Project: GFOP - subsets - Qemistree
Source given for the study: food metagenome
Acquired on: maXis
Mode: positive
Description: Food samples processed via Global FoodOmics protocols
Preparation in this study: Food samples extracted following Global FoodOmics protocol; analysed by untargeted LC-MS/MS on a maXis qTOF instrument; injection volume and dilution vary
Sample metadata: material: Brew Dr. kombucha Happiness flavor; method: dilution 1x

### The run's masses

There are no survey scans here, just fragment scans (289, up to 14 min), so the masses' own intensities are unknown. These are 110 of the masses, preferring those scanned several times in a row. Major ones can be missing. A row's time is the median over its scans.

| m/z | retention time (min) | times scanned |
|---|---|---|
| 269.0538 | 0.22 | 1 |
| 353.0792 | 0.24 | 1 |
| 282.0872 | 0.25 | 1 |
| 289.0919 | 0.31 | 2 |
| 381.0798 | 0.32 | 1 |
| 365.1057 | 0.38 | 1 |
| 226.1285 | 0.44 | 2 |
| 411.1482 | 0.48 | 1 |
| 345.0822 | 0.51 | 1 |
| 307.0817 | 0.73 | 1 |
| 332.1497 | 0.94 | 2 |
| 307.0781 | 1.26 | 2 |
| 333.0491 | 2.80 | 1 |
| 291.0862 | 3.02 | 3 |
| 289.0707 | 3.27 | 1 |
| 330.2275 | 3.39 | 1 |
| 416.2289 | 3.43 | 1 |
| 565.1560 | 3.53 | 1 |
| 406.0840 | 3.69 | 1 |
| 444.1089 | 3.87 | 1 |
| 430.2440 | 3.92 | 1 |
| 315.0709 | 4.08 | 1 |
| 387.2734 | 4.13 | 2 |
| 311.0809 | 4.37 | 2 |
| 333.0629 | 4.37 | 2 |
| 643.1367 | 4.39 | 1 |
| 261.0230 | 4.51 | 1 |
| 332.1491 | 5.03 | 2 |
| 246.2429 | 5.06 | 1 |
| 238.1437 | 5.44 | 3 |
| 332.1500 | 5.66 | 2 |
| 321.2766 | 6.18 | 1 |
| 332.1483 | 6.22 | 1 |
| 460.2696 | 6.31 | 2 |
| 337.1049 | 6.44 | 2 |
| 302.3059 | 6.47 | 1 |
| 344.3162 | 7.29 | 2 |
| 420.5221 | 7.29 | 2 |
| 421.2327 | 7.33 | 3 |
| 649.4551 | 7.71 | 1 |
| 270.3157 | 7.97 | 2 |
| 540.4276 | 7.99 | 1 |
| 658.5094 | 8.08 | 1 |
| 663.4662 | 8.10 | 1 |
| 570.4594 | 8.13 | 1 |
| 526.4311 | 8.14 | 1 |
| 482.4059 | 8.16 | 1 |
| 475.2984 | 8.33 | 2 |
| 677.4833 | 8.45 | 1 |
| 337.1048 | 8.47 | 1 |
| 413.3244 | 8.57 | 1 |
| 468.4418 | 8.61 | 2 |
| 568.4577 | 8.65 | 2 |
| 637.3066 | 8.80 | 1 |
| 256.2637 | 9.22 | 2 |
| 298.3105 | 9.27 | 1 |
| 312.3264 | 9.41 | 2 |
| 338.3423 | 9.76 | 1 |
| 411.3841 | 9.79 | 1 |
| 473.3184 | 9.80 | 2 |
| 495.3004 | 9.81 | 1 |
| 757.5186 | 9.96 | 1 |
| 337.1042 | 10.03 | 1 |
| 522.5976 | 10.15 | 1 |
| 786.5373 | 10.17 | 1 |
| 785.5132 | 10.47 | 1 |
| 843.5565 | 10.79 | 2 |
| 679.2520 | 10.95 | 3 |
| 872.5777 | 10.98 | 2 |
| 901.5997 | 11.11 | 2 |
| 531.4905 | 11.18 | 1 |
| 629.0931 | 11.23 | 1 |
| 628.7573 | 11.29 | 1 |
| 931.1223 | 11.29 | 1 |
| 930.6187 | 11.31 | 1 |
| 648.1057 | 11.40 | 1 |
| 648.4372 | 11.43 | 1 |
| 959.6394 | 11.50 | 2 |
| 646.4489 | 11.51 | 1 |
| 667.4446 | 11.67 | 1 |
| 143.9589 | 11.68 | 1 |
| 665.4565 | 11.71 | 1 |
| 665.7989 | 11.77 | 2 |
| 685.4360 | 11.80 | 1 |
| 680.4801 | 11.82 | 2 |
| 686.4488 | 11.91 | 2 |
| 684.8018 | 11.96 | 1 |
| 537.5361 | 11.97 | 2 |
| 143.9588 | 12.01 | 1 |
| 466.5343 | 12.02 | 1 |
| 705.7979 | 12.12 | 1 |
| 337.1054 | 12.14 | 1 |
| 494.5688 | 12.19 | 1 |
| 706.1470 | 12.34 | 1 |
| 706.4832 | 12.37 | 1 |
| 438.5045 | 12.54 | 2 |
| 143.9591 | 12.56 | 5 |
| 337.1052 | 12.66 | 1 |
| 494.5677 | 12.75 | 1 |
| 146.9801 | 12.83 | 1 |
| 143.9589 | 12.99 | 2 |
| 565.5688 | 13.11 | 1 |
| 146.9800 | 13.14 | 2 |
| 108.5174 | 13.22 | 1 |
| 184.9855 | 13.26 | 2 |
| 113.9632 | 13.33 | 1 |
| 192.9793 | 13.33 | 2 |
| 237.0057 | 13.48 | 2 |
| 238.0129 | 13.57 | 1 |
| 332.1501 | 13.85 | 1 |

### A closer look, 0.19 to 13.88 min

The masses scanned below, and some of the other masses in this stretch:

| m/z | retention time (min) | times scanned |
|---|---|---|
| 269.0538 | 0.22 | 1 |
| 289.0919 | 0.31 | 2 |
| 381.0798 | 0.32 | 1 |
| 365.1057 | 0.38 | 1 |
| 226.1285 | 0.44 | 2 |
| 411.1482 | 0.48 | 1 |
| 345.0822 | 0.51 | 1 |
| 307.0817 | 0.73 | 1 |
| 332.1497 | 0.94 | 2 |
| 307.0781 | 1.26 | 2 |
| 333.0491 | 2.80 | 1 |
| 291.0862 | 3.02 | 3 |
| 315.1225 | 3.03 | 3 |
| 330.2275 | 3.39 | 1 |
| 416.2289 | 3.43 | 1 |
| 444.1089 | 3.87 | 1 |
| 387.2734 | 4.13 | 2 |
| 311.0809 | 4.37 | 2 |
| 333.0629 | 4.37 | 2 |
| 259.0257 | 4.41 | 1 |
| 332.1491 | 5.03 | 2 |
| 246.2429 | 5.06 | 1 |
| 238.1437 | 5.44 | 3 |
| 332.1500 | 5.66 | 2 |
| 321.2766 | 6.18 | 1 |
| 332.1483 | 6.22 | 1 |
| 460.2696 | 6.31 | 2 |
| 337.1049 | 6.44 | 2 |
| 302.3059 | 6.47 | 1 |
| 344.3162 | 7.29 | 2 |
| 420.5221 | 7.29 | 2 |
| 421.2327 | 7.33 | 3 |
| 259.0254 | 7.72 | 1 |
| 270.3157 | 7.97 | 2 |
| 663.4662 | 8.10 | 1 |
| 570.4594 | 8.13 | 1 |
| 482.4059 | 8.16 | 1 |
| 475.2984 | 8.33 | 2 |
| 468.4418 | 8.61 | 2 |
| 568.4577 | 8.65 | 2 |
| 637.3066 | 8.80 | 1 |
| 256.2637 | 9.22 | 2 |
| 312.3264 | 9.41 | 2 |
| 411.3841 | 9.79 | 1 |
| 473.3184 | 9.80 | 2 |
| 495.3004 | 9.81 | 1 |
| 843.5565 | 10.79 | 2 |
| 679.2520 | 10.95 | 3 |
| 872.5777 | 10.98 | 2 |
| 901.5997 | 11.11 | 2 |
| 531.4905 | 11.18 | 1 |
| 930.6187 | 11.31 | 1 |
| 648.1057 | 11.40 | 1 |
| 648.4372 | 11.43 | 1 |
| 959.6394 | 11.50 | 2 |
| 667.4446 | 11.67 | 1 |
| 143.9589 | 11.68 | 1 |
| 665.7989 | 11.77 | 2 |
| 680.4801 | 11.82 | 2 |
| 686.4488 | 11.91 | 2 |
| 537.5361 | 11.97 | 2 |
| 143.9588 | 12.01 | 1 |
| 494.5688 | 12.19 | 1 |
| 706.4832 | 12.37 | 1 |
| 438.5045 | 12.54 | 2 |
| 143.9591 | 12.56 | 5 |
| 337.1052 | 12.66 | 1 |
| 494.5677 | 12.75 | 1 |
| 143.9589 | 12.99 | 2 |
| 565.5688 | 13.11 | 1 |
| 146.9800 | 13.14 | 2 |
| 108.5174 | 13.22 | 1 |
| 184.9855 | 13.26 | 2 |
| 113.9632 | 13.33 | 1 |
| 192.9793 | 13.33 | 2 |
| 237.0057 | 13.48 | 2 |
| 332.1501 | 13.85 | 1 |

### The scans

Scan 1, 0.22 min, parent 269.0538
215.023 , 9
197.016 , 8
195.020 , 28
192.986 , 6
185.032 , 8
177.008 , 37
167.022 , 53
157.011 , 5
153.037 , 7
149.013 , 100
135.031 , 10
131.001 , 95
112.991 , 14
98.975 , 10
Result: Likely metal adduct ion. Estimated probability 0.70.

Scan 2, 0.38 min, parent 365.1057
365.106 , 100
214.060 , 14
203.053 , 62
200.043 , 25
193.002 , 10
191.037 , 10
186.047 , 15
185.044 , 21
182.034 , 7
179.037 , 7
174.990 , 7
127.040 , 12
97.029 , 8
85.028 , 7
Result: Tentative composition C12H22NaO11+. Estimated probability 0.85.
Annotated peaks:
- 365.106 precursor
- 203.053 C6H12NaO6+ (loss of C6H10O5)
- 185.044 C8H9O5+
- 127.040 C6H7O3+
- 97.029 C5H5O2+
- 85.028 C4H5O2+

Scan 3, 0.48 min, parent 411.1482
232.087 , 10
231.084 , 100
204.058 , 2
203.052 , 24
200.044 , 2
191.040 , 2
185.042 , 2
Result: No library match. Tentative formulas, best first: C21H23N4O3S+, score 0.27. Precursor loses C6H12O6 to 231.084.

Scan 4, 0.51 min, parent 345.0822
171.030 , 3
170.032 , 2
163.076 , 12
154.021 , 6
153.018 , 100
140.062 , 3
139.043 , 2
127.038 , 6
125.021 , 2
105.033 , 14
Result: [M+H]+ of C14H16O10; a weak lead is Theogallin, O=C(OC1CC(O)(C(=O)O)CC(O)C1O)c1cc(O)c(O)c(O)c1 or something close to it. Estimated probability 0.63.
Annotated peaks:
- 163.076 C10H11O2+ (loss of C4H6O8)
- 153.018 C7H5O4+ (loss of C7H12O6)
- 105.033 C7H5O+
Chance of each structure:
- Theogallin, O=C(OC1CC(O)(C(=O)O)CC(O)C1O)c1cc(O)c(O)c(O)c1 as [M+H]+: 47%
- 4-O-Galloylquinic acid, O=C(OC1C(O)CC(O)(C(=O)O)CC1O)c1cc(O)c(O)c(O)c1 as [M+H]+: 15%
- O=C(OC1(C(=O)O)CC(O)C(O)C(O)C1)c1cc(O)c(O)c(O)c1 as [M+H]+: 8%
- O=C(OCC1OC(O)(CO)C(O)C(O)C1O)c1cc(O)c(O)c(O)c1 as [M+H-H2O]+: 5%
- not listed: 25%

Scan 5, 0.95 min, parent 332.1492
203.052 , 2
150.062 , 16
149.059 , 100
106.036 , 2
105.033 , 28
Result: Likely Diethylene glycol dibenzoate, O=C(OCCOCCOC(=O)c1ccccc1)c1ccccc1 or a close isomer (C18H18O5, [M+NH4]+). Estimated probability 0.89. Class: Benzene and substituted derivatives.
Annotated peaks:
- 149.059 C9H9O2+ (loss of C9H13NO3)
- 105.033 C7H5O+
Chance of each structure for C18H18O5 [M+NH4]+:
- Diethylene glycol dibenzoate, O=C(OCCOCCOC(=O)c1ccccc1)c1ccccc1: 49%
- not listed: 51%

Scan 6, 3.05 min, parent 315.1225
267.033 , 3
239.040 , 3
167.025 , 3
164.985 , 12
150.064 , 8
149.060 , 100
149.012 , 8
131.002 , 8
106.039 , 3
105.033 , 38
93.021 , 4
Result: Tentatively Diethylene glycol dibenzoate, O=C(OCCOCCOC(=O)c1ccccc1)c1ccccc1 (C18H18O5, [M+H]+). Estimated probability 0.68.
Annotated peaks:
- 149.060 C9H9O2+ (loss of C9H10O3)
- 105.033 C7H5O+
Chance of each structure for C18H18O5 [M+H]+:
- Diethylene glycol dibenzoate, O=C(OCCOCCOC(=O)c1ccccc1)c1ccccc1: 68%
- not listed: 32%

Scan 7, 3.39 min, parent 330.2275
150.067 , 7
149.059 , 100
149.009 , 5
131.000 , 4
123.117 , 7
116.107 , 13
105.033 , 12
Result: Tentative composition C17H32NO5+. The call may need more than this one scan. Estimated probability 0.71.
Annotated peaks:
- 149.059 C9H9O2+
- 123.117 C9H15+
- 105.033 C7H5O+

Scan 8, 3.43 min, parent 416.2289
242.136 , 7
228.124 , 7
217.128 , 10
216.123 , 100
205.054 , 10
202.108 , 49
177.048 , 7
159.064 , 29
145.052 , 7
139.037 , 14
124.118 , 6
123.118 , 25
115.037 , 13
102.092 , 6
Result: Ion C20H34NO8+, likely [M+H]+ of C20H33NO8; structure open. A better scan would help confirm this. Estimated probability 0.86.
Annotated peaks:
- 228.124 C11H18NO4+ (loss of C9H16O4)
- 216.123 C10H18NO4+
- 202.108 C9H16NO4+
- 102.092 C5H12NO+
Chance of each structure for C20H33NO8 [M+H]+:
- COC(=O)CCC(=O)OC1CC(C)(C)N(CCOC(=O)CCC(=O)O)C(C)(C)C1 (in silico): 17%
- not listed: 83%

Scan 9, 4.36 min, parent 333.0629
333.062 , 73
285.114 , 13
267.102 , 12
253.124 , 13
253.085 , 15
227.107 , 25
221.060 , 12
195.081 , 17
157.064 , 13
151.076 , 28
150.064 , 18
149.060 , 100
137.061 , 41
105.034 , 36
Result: Likely Sulfadimethoxine, COc1cc(NS(=O)(=O)c2ccc(N)cc2)nc(OC)n1 (C12H14N4O4S, [M+Na]+). Estimated probability 0.74. Class: Benzene and substituted derivatives. This ion alone may not settle the call.
Annotated peaks:
- 333.062 precursor
- 151.076 C9H11O2+ (loss of C3H3N4NaO2S)
- 149.060 C9H9O2+ (loss of C3H5N4NaO2S)
- 137.061 C8H9O2+ (loss of C4H5N4NaO2S)
- 105.034 C7H5O+

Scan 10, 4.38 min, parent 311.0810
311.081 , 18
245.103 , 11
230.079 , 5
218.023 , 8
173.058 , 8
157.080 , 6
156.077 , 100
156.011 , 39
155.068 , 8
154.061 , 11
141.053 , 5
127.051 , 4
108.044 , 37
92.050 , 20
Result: Appears at about the same time as scan 9, and the two masses fit one molecule, C12H14N4O4S, as [M+Na]+ there and [M+H]+ here. Likely Sulfadimethoxine, COc1cc(NS(=O)(=O)c2ccc(N)cc2)nc(OC)n1 (C12H14N4O4S, [M+H]+). Estimated probability 0.79. Class: Benzene and substituted derivatives.
Annotated peaks:
- 311.081 precursor
- 245.103 C12H13N4O2+ (loss of H2O2S)
- 218.023 C6H8N3O4S+ (loss of C6H7N)
- 156.077 C6H10N3O2+ (loss of C6H5NO2S)
- 156.011 C6H6NO2S+ (loss of C6H9N3O2)
- 154.061 C6H8N3O2+ (loss of C6H7NO2S)
- 127.051 C5H7N2O2+ (loss of C7H8N2O2S)
- 108.044 C6H6NO+
- 92.050 C6H6N+
Chance of each structure for C12H14N4O4S [M+H]+:
- Sulfadimethoxine, COc1cc(NS(=O)(=O)c2ccc(N)cc2)nc(OC)n1: 79%
- sulphamoprine, COc1cc(OC)nc(NS(=O)(=O)c2ccc(N)cc2)n1: 9%
- Sulfadoxine, COc1ncnc(NS(=O)(=O)c2ccc(N)cc2)c1OC: 5%
- not listed: 7%

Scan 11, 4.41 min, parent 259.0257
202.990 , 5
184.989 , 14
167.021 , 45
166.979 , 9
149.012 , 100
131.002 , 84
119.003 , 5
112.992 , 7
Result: Likely metal adduct ion. Estimated probability 0.82.

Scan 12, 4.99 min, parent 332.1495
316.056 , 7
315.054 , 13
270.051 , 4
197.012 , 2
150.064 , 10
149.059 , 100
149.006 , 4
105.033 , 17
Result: [M+NH4]+ of C18H18O5; a weak lead is Diethylene glycol dibenzoate, O=C(OCCOCCOC(=O)c1ccccc1)c1ccccc1 or something close to it. This ion alone may not settle the call. Estimated probability 0.51.
Annotated peaks:
- 149.059 C9H9O2+ (loss of C9H13NO3)
- 105.033 C7H5O+

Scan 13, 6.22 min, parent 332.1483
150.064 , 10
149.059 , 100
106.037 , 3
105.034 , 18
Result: Likely Diethylene glycol dibenzoate, O=C(OCCOCCOC(=O)c1ccccc1)c1ccccc1 or a close isomer (C18H18O5, [M+NH4]+). Estimated probability 0.89. Class: Benzene and substituted derivatives.
Annotated peaks:
- 149.059 C9H9O2+ (loss of C9H13NO3)
- 105.034 C7H5O+
Chance of each structure for C18H18O5 [M+NH4]+:
- Diethylene glycol dibenzoate, O=C(OCCOCCOC(=O)c1ccccc1)c1ccccc1: 49%
- not listed: 51%

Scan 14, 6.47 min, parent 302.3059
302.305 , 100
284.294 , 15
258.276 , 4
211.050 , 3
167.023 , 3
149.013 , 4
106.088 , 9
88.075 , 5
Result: Ion formula C18H40NO2+; adduct and structure open. A better scan would help confirm this.

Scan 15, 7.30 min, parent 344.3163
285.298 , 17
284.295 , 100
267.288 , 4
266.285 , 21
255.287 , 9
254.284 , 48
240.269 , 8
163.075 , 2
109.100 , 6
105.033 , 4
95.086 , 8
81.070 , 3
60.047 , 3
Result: A weak lead: Cer 20:0;O2, C20H41NO3, [M+H]+. Estimated probability 0.62.
Annotated peaks:
- 284.295 C18H38NO+ (loss of C2H4O2)
- 266.285 C18H36N+ (loss of C2H6O3)
- 254.284 C17H36N+ (loss of C3H6O3)
- 240.269 C16H34N+ (loss of C4H8O3)
- 109.100 C8H13+
- 95.086 C7H11+

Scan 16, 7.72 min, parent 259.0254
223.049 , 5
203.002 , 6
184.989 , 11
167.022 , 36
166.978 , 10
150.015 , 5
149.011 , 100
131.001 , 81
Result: Likely metal adduct ion. Estimated probability 0.82.

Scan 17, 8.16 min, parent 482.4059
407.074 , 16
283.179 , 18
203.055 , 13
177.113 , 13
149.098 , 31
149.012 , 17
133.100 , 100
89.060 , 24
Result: Ion formula C25H56NO7+; adduct and structure open. A better scan would help confirm this.

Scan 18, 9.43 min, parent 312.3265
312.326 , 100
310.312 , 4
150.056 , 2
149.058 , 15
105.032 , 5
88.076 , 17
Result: Ion C20H42NO+, likely [M+H]+ of C20H41NO; structure open.

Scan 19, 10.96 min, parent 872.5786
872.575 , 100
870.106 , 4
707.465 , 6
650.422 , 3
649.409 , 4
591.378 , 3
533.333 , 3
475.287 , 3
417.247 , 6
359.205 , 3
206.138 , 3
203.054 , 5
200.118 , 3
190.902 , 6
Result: Tentative composition C50H83NO9P+. A better scan would help confirm this. Estimated probability 0.70.
Annotated peaks:
- 872.575 precursor
- 650.422 C36H61NO7P+
- 591.378 C34H56O6P+
- 206.138 C9H20NO4+
- 203.054 C8H11O6+
- 200.118 C14H16O+•

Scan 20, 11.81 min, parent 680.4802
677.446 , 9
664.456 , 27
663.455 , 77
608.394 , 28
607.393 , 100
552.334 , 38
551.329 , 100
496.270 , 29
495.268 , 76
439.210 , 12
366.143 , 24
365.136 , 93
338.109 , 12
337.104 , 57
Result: Tentatively Tris(2,4-di-tert-butylphenyl)phosphate, CC(C)(C)c1ccc(OP(=O)(Oc2ccc(C(C)(C)C)cc2C(C)(C)C)Oc2ccc(C(C)(C)C)cc2C(C)(C)C)c(C(C)(C)C)c1 (C42H63O4P, [M+NH4]+). Estimated probability 0.70. Class: Organic phosphoric acids and derivatives.
Annotated peaks:
- 663.455 C42H64O4P+ (loss of NH3)
- 607.393 C38H56O4P+ (loss of C4H11N)
- 551.329 C34H48O4P+ (loss of C8H19N)
- 495.268 C30H40O4P+ (loss of C12H27N)
Chance of each structure for C42H63O4P [M+NH4]+:
- Tris(2,4-di-tert-butylphenyl)phosphate, CC(C)(C)c1ccc(OP(=O)(Oc2ccc(C(C)(C)C)cc2C(C)(C)C)Oc2ccc(C(C)(C)C)cc2C(C)(C)C)c(C(C)(C)C)c1: 70%
- not listed: 30%

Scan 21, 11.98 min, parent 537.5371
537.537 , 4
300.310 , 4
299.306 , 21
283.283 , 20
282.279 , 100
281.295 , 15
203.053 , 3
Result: [M+H]+ of C34H68N2O2; a weak lead is N-[2-(hexadecanoylamino)ethyl]hexadecanamide, CCCCCCCCCCCCCCCC(=O)NCCNC(=O)CCCCCCCCCCCCCCC or something close to it. Estimated probability 0.68. Class: Fatty Acyls.
Annotated peaks:
- 537.537 precursor
- 299.306 C18H39N2O+
- 282.279 C18H36NO+
- 281.295 C18H37N2+

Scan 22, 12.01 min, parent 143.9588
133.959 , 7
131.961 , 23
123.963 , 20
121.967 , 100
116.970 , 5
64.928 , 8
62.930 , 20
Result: Likely inorganic or metal-containing ion. Estimated probability 0.80.

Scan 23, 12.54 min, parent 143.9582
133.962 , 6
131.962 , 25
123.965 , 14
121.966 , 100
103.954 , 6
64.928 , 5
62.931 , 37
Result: Likely inorganic or metal-containing ion. Estimated probability 0.80.

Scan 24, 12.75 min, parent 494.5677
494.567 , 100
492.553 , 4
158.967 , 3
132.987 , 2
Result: Tentative composition C34H72N+.

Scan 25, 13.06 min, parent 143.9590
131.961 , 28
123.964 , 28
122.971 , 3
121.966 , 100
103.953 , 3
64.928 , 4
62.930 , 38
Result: Likely inorganic or metal-containing ion. Estimated probability 0.80.

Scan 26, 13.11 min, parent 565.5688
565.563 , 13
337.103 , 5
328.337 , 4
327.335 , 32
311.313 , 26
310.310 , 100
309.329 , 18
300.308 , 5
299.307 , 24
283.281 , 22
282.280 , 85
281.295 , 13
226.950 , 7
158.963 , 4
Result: Likely N-[2-(hexadecanoylamino)ethyl]octadecanamide, CCCCCCCCCCCCCCCCCC(=O)NCCNC(=O)CCCCCCCCCCCCCCC or a close isomer (C36H72N2O2, [M+H]+). Estimated probability 0.73. Class: Fatty Acyls.
Annotated peaks:
- 565.563 precursor
- 327.335 C20H43N2O+
- 310.310 C20H40NO+
- 299.307 C18H39N2O+
- 282.280 C18H36NO+
- 281.295 C18H37N2+

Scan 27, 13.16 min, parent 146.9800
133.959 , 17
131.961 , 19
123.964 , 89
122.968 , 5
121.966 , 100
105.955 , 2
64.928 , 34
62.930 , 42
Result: Likely inorganic or metal-containing ion. Estimated probability 0.80.

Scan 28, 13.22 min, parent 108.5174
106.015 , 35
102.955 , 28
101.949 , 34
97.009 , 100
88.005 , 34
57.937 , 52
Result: Likely inorganic or metal-containing ion. A better scan would help confirm this. Estimated probability 0.76.

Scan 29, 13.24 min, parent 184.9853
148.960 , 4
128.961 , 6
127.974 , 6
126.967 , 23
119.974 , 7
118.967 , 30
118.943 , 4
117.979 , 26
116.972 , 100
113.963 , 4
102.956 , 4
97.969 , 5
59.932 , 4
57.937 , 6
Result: Likely inorganic or metal-containing ion. Estimated probability 0.80.

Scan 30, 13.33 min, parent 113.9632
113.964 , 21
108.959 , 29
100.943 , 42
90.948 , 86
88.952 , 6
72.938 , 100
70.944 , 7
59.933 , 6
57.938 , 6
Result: Likely inorganic or metal-containing ion. Estimated probability 0.80.

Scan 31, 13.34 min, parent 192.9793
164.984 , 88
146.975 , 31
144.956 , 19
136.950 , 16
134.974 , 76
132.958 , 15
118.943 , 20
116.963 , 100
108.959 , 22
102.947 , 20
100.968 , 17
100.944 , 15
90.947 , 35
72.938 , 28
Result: Likely inorganic or metal-containing ion. Estimated probability 0.80.

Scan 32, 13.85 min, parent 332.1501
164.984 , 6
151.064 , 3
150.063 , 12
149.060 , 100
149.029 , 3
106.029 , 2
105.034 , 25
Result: Likely Diethylene glycol dibenzoate, O=C(OCCOCCOC(=O)c1ccccc1)c1ccccc1 or a close isomer (C18H18O5, [M+NH4]+). Estimated probability 0.89. Class: Benzene and substituted derivatives.
Annotated peaks:
- 149.060 C9H9O2+ (loss of C9H13NO3)
- 105.034 C7H5O+
Chance of each structure for C18H18O5 [M+NH4]+:
- Diethylene glycol dibenzoate, O=C(OCCOCCOC(=O)c1ccccc1)c1ccccc1: 49%
- not listed: 51%

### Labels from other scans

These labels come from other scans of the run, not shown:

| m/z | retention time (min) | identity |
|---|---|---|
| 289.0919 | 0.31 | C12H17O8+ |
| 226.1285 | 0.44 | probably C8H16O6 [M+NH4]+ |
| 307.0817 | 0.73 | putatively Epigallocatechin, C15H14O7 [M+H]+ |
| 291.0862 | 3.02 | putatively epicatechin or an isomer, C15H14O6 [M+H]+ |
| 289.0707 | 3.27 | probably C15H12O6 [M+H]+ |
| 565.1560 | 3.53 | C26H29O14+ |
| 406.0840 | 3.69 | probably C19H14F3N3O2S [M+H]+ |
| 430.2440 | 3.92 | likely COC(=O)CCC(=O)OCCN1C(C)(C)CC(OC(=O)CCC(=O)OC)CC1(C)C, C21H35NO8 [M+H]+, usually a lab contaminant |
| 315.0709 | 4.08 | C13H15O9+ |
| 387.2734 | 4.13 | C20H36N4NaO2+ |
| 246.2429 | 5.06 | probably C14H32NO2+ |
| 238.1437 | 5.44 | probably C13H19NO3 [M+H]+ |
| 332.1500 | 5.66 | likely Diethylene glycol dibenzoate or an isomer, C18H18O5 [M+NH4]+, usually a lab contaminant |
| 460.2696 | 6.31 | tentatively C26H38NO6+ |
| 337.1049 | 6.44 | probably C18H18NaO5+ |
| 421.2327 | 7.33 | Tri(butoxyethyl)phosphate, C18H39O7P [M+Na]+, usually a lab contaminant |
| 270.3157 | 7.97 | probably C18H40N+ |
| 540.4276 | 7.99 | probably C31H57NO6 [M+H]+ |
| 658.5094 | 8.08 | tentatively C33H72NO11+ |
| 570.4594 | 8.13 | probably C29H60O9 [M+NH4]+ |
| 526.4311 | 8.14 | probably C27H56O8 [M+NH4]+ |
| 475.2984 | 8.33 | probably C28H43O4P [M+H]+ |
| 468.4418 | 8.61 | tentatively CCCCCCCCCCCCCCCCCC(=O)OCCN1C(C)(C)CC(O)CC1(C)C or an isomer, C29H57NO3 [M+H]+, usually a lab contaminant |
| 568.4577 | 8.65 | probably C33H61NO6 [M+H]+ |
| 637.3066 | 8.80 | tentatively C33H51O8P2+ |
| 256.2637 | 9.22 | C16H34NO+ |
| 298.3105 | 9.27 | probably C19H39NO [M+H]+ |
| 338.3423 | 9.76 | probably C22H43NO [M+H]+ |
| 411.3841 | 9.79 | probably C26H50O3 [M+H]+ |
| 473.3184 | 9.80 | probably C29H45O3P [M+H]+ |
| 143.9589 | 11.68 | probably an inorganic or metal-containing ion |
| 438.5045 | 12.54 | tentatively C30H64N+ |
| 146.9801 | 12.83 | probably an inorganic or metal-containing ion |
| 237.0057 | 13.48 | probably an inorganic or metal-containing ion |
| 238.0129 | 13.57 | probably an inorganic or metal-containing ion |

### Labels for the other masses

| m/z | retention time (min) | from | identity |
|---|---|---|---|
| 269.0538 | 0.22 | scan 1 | probably a metal adduct ion |
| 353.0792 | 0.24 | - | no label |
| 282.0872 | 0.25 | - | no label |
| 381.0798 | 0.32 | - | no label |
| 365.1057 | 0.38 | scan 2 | tentatively C12H22NaO11+ |
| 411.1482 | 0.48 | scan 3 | no label |
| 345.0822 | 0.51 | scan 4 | tentatively Theogallin or an isomer, C14H16O10 [M+H]+ |
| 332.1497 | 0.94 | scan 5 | likely Diethylene glycol dibenzoate or an isomer, C18H18O5 [M+NH4]+, usually a lab contaminant |
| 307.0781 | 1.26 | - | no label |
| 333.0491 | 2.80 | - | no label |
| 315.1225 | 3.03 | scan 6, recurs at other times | tentatively Diethylene glycol dibenzoate, C18H18O5 [M+H]+, usually a lab contaminant (perhaps background, or a peak's tail) |
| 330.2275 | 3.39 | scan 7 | tentatively C17H32NO5+ |
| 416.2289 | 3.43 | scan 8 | probably C20H33NO8 [M+H]+ |
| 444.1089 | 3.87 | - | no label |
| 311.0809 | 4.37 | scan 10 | likely Sulfadimethoxine, C12H14N4O4S [M+H]+, often an added standard |
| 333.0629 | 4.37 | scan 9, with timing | probably [M+Na]+ of the molecule that gives 311.0809 (likely Sulfadimethoxine), often an added standard |
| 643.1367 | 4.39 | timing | probably [2M+Na]+ of the molecule that gives 311.0809 (likely Sulfadimethoxine), often an added standard |
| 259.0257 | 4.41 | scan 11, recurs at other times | probably a metal adduct ion (perhaps background, or a peak's tail) |
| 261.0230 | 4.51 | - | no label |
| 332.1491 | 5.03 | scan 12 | tentatively Diethylene glycol dibenzoate or an isomer, C18H18O5 [M+NH4]+, usually a lab contaminant |
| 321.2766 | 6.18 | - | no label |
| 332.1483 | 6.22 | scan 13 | likely Diethylene glycol dibenzoate or an isomer, C18H18O5 [M+NH4]+, usually a lab contaminant |
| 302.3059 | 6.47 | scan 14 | probably C18H40NO2+ |
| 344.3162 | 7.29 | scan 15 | tentatively Cer 20:0;O2, C20H41NO3 [M+H]+ |
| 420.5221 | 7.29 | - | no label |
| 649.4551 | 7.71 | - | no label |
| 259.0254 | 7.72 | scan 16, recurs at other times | probably a metal adduct ion (perhaps background, or a peak's tail) |
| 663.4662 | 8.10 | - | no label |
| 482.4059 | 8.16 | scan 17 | probably C25H56NO7+ |
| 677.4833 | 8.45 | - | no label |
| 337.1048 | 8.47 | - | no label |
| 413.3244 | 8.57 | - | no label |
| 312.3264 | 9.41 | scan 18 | probably C20H41NO [M+H]+ |
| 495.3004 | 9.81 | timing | probably [M+Na]+ of the molecule that gives 473.3184 (C29H45O3P) |
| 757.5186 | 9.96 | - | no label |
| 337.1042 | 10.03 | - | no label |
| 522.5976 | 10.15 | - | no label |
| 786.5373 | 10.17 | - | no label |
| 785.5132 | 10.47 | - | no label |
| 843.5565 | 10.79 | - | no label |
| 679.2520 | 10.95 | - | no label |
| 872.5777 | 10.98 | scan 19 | tentatively C50H83NO9P+ |
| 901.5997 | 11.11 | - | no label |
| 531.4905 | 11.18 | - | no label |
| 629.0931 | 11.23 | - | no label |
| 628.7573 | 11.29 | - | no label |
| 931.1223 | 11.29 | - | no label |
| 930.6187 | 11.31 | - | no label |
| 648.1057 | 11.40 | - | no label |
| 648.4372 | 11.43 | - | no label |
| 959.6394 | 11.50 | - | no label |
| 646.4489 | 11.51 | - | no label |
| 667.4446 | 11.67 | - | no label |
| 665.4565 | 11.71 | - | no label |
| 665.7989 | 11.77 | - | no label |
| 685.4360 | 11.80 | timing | probably [M+Na]+ of the molecule that gives 680.4801 (tentatively Tris(2,4-di-tert-butylphenyl)phosphate), usually a lab contaminant |
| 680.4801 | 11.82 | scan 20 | tentatively Tris(2,4-di-tert-butylphenyl)phosphate, C42H63O4P [M+NH4]+, usually a lab contaminant |
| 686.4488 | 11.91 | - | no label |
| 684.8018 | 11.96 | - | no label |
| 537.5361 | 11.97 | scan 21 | tentatively N-[2-(hexadecanoylamino)ethyl]hexadecanamide or an isomer, C34H68N2O2 [M+H]+, usually a lab contaminant |
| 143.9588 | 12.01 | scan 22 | probably an inorganic or metal-containing ion |
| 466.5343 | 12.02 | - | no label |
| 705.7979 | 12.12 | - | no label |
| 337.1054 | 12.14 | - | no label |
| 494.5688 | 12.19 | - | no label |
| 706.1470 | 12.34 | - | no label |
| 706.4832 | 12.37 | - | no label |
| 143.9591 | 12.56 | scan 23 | probably an inorganic or metal-containing ion |
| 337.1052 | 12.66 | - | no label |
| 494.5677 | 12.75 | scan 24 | tentatively C34H72N+ |
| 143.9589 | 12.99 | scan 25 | probably an inorganic or metal-containing ion |
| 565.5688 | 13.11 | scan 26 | likely N-[2-(hexadecanoylamino)ethyl]octadecanamide or an isomer, C36H72N2O2 [M+H]+, usually a lab contaminant |
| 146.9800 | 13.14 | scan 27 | probably an inorganic or metal-containing ion |
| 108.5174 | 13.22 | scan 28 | probably an inorganic or metal-containing ion |
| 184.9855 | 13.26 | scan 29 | probably an inorganic or metal-containing ion |
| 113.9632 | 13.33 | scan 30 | probably an inorganic or metal-containing ion |
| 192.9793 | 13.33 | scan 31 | probably an inorganic or metal-containing ion |
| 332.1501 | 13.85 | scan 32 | likely Diethylene glycol dibenzoate or an isomer, C18H18O5 [M+NH4]+, usually a lab contaminant |

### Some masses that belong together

- At 4.37 min, 3 masses probably come from one molecule, likely Sulfadimethoxine (C12H14N4O4S), often an added standard: 311.0809 [M+H]+, 333.0629 [M+Na]+ and 643.1367 [2M+Na]+.
- At 9.80 min, 2 masses probably come from one molecule, C29H45O3P: 473.3184 [M+H]+ and 495.3004 [M+Na]+.
- At 11.82 min, 2 masses probably come from one molecule, tentatively Tris(2,4-di-tert-butylphenyl)phosphate (C42H63O4P), usually a lab contaminant: 680.4801 [M+NH4]+ and 685.4360 [M+Na]+.